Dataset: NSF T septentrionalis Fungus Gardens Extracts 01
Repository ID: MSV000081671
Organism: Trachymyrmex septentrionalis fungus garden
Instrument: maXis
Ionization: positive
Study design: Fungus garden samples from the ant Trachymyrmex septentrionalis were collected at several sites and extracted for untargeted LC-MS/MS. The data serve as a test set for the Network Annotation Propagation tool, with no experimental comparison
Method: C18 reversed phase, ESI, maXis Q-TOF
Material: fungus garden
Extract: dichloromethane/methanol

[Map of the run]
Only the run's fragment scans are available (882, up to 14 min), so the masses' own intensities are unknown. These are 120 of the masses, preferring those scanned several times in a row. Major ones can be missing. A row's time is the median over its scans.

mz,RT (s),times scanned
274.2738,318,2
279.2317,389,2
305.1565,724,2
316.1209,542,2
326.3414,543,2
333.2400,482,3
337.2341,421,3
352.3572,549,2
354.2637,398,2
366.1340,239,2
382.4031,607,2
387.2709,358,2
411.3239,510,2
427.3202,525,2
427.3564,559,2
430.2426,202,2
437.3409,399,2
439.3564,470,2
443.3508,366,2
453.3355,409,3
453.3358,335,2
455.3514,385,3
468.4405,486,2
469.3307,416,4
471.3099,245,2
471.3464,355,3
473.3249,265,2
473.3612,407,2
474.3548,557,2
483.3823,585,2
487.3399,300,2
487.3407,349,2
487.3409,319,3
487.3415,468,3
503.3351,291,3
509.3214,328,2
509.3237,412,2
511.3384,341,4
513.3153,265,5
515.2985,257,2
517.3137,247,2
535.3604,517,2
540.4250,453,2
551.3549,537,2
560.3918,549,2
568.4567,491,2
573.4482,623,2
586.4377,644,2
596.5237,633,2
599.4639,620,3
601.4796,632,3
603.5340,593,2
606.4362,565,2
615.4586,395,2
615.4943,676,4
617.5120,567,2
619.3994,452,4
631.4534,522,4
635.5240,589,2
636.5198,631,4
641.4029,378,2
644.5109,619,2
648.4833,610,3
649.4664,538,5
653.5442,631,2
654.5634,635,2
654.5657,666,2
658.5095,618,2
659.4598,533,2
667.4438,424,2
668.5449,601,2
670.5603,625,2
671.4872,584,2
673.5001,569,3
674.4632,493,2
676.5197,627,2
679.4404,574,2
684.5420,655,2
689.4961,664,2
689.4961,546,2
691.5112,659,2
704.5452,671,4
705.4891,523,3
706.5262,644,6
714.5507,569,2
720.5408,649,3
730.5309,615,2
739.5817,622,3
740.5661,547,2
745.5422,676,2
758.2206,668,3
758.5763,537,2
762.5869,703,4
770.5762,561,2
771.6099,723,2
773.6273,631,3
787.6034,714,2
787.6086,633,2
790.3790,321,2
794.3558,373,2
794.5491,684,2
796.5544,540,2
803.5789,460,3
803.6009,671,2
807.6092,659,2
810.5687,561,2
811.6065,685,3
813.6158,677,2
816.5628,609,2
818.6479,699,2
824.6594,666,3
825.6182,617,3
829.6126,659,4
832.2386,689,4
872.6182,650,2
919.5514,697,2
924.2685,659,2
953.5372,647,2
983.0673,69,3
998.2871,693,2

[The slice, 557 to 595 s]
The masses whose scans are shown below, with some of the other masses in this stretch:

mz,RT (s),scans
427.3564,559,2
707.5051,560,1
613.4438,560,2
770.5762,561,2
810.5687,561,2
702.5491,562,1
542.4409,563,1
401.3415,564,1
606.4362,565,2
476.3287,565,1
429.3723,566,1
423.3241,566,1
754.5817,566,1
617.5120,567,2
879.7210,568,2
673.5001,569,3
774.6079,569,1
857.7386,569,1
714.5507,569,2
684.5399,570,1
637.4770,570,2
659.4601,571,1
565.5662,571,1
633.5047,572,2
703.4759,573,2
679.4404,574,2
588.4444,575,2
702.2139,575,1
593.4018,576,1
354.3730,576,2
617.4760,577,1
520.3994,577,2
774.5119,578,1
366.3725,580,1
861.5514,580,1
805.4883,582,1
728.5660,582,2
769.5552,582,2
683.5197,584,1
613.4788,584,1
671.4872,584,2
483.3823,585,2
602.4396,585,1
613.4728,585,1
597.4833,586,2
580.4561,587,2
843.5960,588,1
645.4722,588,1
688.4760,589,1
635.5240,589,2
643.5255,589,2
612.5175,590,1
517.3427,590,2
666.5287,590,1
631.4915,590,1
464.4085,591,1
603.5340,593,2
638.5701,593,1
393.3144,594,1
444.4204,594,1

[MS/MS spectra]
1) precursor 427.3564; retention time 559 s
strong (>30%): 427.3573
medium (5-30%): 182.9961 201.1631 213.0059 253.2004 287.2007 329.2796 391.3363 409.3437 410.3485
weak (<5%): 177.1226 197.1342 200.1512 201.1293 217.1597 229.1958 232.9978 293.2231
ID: Precursor loses 2 H2O to 391.3363. Composition C29H47O2+; not identified further.

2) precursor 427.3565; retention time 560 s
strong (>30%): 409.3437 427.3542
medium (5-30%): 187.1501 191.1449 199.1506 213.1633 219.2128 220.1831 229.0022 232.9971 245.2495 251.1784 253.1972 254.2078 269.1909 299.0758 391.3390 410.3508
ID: Tentative composition C29H47O2+.

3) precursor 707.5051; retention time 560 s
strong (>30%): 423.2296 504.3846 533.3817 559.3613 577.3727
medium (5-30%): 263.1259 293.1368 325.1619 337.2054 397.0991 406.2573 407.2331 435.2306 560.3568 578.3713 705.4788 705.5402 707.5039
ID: Formula: undetermined. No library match.

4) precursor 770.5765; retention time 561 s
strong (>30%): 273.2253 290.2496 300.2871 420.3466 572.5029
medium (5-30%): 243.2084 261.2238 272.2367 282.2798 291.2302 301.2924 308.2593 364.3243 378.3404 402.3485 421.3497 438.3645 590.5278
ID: Tentative composition C43H80NO10+.

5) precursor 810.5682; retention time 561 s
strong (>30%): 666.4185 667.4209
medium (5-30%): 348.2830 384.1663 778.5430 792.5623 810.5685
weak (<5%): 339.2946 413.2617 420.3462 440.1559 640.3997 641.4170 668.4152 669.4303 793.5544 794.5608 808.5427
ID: Tentative composition C43H81NNaO11+. Another ion of the same compound would help confirm this. Confidence 0.60.

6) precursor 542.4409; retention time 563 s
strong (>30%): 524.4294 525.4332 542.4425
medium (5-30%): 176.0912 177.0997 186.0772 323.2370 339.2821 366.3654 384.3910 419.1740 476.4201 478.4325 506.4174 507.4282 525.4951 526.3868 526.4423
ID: Precursor loses H2O to 524.4294. Tentative composition C31H60NO6+. Confidence 0.57.

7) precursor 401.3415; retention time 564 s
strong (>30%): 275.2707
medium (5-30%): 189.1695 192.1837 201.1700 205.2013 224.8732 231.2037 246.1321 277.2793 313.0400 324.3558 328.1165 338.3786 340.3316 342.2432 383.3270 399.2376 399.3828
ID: Tentative composition C27H45O2+. A better scan would help confirm this.

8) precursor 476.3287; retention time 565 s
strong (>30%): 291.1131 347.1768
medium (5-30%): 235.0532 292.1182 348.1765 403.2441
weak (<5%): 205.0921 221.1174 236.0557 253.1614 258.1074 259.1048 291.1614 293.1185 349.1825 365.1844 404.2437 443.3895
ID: Tentatively bis(2,4-ditert-butylphenyl) hydrogen phosphite, CC(C)(C)c1ccc(OP(O)Oc2ccc(C(C)(C)C)cc2C(C)(C)C)c(C(C)(C)C)c1 (C28H43O3P, [M+NH4]+). Confidence 0.53. Likely class: Benzene and substituted derivatives. A better scan would help confirm this.
Chance of each structure for C28H43O3P [M+NH4]+: bis(2,4-ditert-butylphenyl) hydrogen phosphite, CC(C)(C)c1ccc(OP(O)Oc2ccc(C(C)(C)C)cc2C(C)(C)C)c(C(C)(C)C)c1 53%; something else 47%

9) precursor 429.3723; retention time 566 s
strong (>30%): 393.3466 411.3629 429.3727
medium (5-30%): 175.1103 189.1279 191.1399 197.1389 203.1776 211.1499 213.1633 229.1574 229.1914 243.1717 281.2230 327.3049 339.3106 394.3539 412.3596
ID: Precursor loses H2O to 411.3629. Composition C29H49O2+; not identified further.

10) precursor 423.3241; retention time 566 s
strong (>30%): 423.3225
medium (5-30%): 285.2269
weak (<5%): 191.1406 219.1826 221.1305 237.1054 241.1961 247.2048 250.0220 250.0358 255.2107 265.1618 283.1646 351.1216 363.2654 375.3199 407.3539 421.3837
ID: Tentative composition C27H44NaO2+. Another ion of the same compound would help confirm this.

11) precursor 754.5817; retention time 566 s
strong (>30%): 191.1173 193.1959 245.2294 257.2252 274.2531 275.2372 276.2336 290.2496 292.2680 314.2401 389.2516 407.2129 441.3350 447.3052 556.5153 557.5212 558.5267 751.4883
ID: Tentative composition C43H80NO9+. A better scan would help confirm this.

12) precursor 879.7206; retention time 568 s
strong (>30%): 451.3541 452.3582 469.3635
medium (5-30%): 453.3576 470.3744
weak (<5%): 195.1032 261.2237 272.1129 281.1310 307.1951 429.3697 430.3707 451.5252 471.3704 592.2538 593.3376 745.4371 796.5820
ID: Tentative composition C58H96NaO4+. Confidence 0.88. Likely class: Steroids and steroid derivatives.

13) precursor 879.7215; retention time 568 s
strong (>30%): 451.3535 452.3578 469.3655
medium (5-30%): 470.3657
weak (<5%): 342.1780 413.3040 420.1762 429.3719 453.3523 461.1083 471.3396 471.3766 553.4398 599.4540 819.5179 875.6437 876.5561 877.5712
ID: Tentative composition C58H96NaO4+. Confidence 0.88. Likely class: Steroids and steroid derivatives.

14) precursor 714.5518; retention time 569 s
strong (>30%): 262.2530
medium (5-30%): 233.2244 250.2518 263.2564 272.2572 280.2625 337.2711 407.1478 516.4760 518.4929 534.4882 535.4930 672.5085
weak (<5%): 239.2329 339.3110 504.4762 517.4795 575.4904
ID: Fragment formulas: 534.4882 C34H64NO3+, 516.4760 C34H62NO2+, 280.2625 C18H34NO+, 272.2572 C16H34NO2+, 262.2530 C18H32N+, 250.2518 C17H32N+. A weak lead: HexCer 34:2;O3, C40H75NO9, [M+H]+. Confidence 0.50.

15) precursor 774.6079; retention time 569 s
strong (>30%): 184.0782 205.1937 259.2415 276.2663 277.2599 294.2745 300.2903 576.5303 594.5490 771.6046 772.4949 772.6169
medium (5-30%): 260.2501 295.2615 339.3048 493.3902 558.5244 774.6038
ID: Peaks explained: 339.3048 C25H39+, 300.2903 C18H38NO2+, 295.2615 C19H35O2+, 259.2415 C19H31+. Tentative composition C43H84NO10+.

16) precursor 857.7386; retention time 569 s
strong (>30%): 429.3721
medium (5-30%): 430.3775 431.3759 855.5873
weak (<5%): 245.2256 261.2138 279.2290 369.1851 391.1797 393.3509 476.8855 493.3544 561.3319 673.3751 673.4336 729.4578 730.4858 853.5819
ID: Tentative composition C58H97O4+. Confidence 0.83. Likely class: Steroids and steroid derivatives.

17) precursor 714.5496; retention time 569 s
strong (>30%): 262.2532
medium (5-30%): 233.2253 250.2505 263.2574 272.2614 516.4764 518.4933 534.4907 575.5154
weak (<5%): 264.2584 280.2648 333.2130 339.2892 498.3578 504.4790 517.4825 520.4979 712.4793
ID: Assigned product ions: 518.4933 C34H64NO2+, 262.2532 C18H32N+. Likely formula C40H75NO9 ([M+H]+, ion C40H76NO9+). Confidence 0.93. Likely class: Sphingolipids.

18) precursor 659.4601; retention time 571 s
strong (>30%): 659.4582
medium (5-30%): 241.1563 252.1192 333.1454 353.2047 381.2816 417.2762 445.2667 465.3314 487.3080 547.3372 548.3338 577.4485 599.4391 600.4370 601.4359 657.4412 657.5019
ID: Precursor loses C2H4O2 to 599.4391. Likely formula C36H64N2O7 ([M+Na]+, ion C36H64N2NaO7+). Confidence 0.82. Likely class: Carboxylic acids and derivatives. A better scan would help confirm this.

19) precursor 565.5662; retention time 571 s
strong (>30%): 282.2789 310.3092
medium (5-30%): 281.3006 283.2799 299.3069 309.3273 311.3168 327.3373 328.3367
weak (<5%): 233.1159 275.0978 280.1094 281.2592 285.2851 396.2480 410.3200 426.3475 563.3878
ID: Likely N-[2-(hexadecanoylamino)ethyl]octadecanamide, CCCCCCCCCCCCCCCCCC(=O)NCCNC(=O)CCCCCCCCCCCCCCC or a close isomer (C36H72N2O2, [M+H]+). Confidence 0.72.

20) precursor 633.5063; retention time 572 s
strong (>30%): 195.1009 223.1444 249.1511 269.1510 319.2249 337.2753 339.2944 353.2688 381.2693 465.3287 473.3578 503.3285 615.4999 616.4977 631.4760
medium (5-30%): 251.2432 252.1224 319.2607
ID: Tentative composition C39H69O6+. A better scan would help confirm this. Some main peaks are unassigned, so the spectrum may be mixed.

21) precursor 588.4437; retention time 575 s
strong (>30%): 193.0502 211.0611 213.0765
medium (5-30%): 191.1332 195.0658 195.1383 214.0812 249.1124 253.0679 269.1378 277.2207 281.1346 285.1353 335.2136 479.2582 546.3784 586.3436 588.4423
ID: Tentative composition C32H62NO8+. Another ion of the same compound would help confirm this. Confidence 0.66.

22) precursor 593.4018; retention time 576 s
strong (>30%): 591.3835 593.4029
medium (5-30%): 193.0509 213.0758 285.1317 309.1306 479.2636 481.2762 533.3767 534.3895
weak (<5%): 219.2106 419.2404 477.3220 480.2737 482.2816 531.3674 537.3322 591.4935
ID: Fragments: 481.2762 C24H42NaO8+, 419.2404 C22H36NaO6+, 309.1306 C14H22NaO6+, 213.0758 C10H13O5+. Likely formula C32H58O8 ([M+Na]+, ion C32H58NaO8+).

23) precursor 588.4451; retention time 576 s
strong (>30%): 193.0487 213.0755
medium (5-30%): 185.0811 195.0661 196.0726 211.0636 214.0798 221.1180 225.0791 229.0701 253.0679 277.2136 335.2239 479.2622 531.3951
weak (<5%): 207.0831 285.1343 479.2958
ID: Appears at about the same time as scan 22, and together they fit one molecule, C32H58O8, as [M+Na]+ there and [M+NH4]+ here. So this ion is probably C32H62NO8+.

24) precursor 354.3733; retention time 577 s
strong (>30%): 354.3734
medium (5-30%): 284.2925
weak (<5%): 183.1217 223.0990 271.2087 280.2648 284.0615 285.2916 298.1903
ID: Composition C23H48NO+; not identified further. A better scan would help confirm this.

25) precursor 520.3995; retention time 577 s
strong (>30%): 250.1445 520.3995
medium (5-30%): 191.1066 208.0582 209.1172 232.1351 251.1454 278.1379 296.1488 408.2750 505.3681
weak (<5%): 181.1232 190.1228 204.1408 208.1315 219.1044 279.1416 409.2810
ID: Tentative composition C31H54NO5+. A better scan would help confirm this. Confidence 0.76.

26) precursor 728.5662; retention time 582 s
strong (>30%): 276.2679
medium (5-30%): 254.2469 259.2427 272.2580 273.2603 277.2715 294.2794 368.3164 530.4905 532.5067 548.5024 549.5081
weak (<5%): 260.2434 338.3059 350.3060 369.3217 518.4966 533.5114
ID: Assigned product ions: 368.3164 C22H42NO3+, 276.2679 C19H34N+, 272.2580 C16H34NO2+, 259.2427 C19H31+. Lipid HexCer 35:2;O3 (C41H77NO9, [M+H]+); chains and positions are not fixed. Confidence 0.95.

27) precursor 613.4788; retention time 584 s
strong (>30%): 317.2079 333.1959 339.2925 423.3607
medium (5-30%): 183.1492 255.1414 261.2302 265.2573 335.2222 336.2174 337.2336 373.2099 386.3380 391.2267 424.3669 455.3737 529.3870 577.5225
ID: Tentative composition C39H65O5+. A better scan would help confirm this. Some main peaks are unassigned, so the spectrum may be mixed.

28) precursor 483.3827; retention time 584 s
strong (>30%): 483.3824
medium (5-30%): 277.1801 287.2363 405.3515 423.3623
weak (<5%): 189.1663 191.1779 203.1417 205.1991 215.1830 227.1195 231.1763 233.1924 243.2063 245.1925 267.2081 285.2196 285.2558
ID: Precursor loses C2H4O2 to 423.3623. Composition C32H51O3+; not identified further.

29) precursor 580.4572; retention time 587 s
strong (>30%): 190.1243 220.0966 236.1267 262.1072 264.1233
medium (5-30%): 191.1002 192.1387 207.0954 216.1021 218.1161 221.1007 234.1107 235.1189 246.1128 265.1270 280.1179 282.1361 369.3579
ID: Tentative composition C34H62NO6+. Another ion of the same compound would help confirm this. Confidence 0.74.

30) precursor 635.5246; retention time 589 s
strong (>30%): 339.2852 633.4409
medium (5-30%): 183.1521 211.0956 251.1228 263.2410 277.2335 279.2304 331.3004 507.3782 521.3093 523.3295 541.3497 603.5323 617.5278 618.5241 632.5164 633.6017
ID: Tentative composition C39H71O6+. Some main peaks are unassigned, so the spectrum may be mixed.

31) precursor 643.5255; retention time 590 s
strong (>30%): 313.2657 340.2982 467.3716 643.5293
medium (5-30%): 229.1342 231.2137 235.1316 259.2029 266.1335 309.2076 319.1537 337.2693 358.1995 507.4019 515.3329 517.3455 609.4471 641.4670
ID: Tentative composition C41H71O5+. A better scan would help confirm this.

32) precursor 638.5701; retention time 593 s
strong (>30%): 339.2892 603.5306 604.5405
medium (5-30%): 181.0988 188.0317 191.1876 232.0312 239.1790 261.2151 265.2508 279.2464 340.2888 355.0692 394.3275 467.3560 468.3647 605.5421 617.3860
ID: Lipid: DG 18:1_18:1 (C39H72O5, [M+NH4]+).

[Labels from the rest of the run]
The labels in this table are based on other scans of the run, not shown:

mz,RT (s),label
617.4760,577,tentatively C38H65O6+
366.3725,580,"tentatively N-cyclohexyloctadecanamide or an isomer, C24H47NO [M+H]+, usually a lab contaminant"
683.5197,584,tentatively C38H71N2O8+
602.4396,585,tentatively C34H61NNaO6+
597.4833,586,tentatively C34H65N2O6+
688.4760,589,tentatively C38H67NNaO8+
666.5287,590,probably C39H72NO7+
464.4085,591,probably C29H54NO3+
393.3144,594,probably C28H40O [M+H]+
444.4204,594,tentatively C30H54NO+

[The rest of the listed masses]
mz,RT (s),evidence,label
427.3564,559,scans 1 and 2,probably C29H47O2+
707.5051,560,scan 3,unknown
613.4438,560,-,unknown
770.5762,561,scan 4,tentatively C43H80NO10+
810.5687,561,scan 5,tentatively C43H81NNaO11+
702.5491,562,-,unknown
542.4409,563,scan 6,tentatively C31H60NO6+
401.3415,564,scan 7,tentatively C27H45O2+
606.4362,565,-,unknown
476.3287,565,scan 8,"tentatively bis(2,4-ditert-butylphenyl) hydrogen phosphite, C28H43O3P [M+NH4]+, usually a lab contaminant"
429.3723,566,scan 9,probably C29H49O2+
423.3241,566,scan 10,tentatively C27H44NaO2+
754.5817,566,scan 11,tentatively C43H80NO9+
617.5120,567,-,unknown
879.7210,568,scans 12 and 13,tentatively C58H96NaO4+
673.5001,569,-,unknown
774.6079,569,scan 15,tentatively C43H84NO10+
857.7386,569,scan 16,tentatively C58H97O4+
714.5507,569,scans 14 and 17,"tentatively HexCer 34:2;O3, C40H75NO9 [M+H]+"
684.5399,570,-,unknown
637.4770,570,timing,probably [M+H]+ of the molecule that gives 659.4601 (C36H64N2O7)
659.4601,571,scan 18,probably C36H64N2O7 [M+Na]+
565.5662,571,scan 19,"likely N-[2-(hexadecanoylamino)ethyl]octadecanamide or an isomer, C36H72N2O2 [M+H]+, usually a lab contaminant"
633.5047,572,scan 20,tentatively C39H69O6+ (the spectrum may be mixed)
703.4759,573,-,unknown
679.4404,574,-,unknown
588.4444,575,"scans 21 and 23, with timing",probably [M+NH4]+ of the molecule that gives 593.4018 (C32H58O8)
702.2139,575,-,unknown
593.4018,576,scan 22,probably C32H58O8 [M+Na]+
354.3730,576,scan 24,probably C23H48NO+
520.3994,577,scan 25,tentatively C31H54NO5+
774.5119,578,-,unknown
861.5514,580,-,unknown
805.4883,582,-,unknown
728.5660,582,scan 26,"HexCer 35:2;O3, C41H77NO9 [M+H]+"
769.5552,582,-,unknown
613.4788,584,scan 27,tentatively C39H65O5+ (the spectrum may be mixed)
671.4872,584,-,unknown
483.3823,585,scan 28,probably C32H51O3+
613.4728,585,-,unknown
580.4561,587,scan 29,tentatively C34H62NO6+
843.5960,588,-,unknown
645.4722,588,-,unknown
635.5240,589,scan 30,tentatively C39H71O6+ (the spectrum may be mixed)
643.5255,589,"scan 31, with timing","tentatively C41H71O5+, though it may just be [M+Na]+ of the molecule that gives 638.5701 (DG 18:1_18:1)"
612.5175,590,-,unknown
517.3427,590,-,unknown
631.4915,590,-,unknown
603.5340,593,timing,probably [M+H-H2O]+ of the molecule that gives 638.5701 (DG 18:1_18:1)
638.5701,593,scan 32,"DG 18:1_18:1, C39H72O5 [M+NH4]+"

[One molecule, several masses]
- At 571 s, 2 masses probably come from one molecule, C36H64N2O7: 659.4601 [M+Na]+ and 637.4770 [M+H]+.
- At 576 s, 2 masses probably come from one molecule, C32H58O8: 593.4018 [M+Na]+ and 588.4444 [M+NH4]+.
- At 593 s, 2 masses probably come from one molecule, DG 18:1_18:1 (C39H72O5): 638.5701 [M+NH4]+ and 603.5340 [M+H-H2O]+.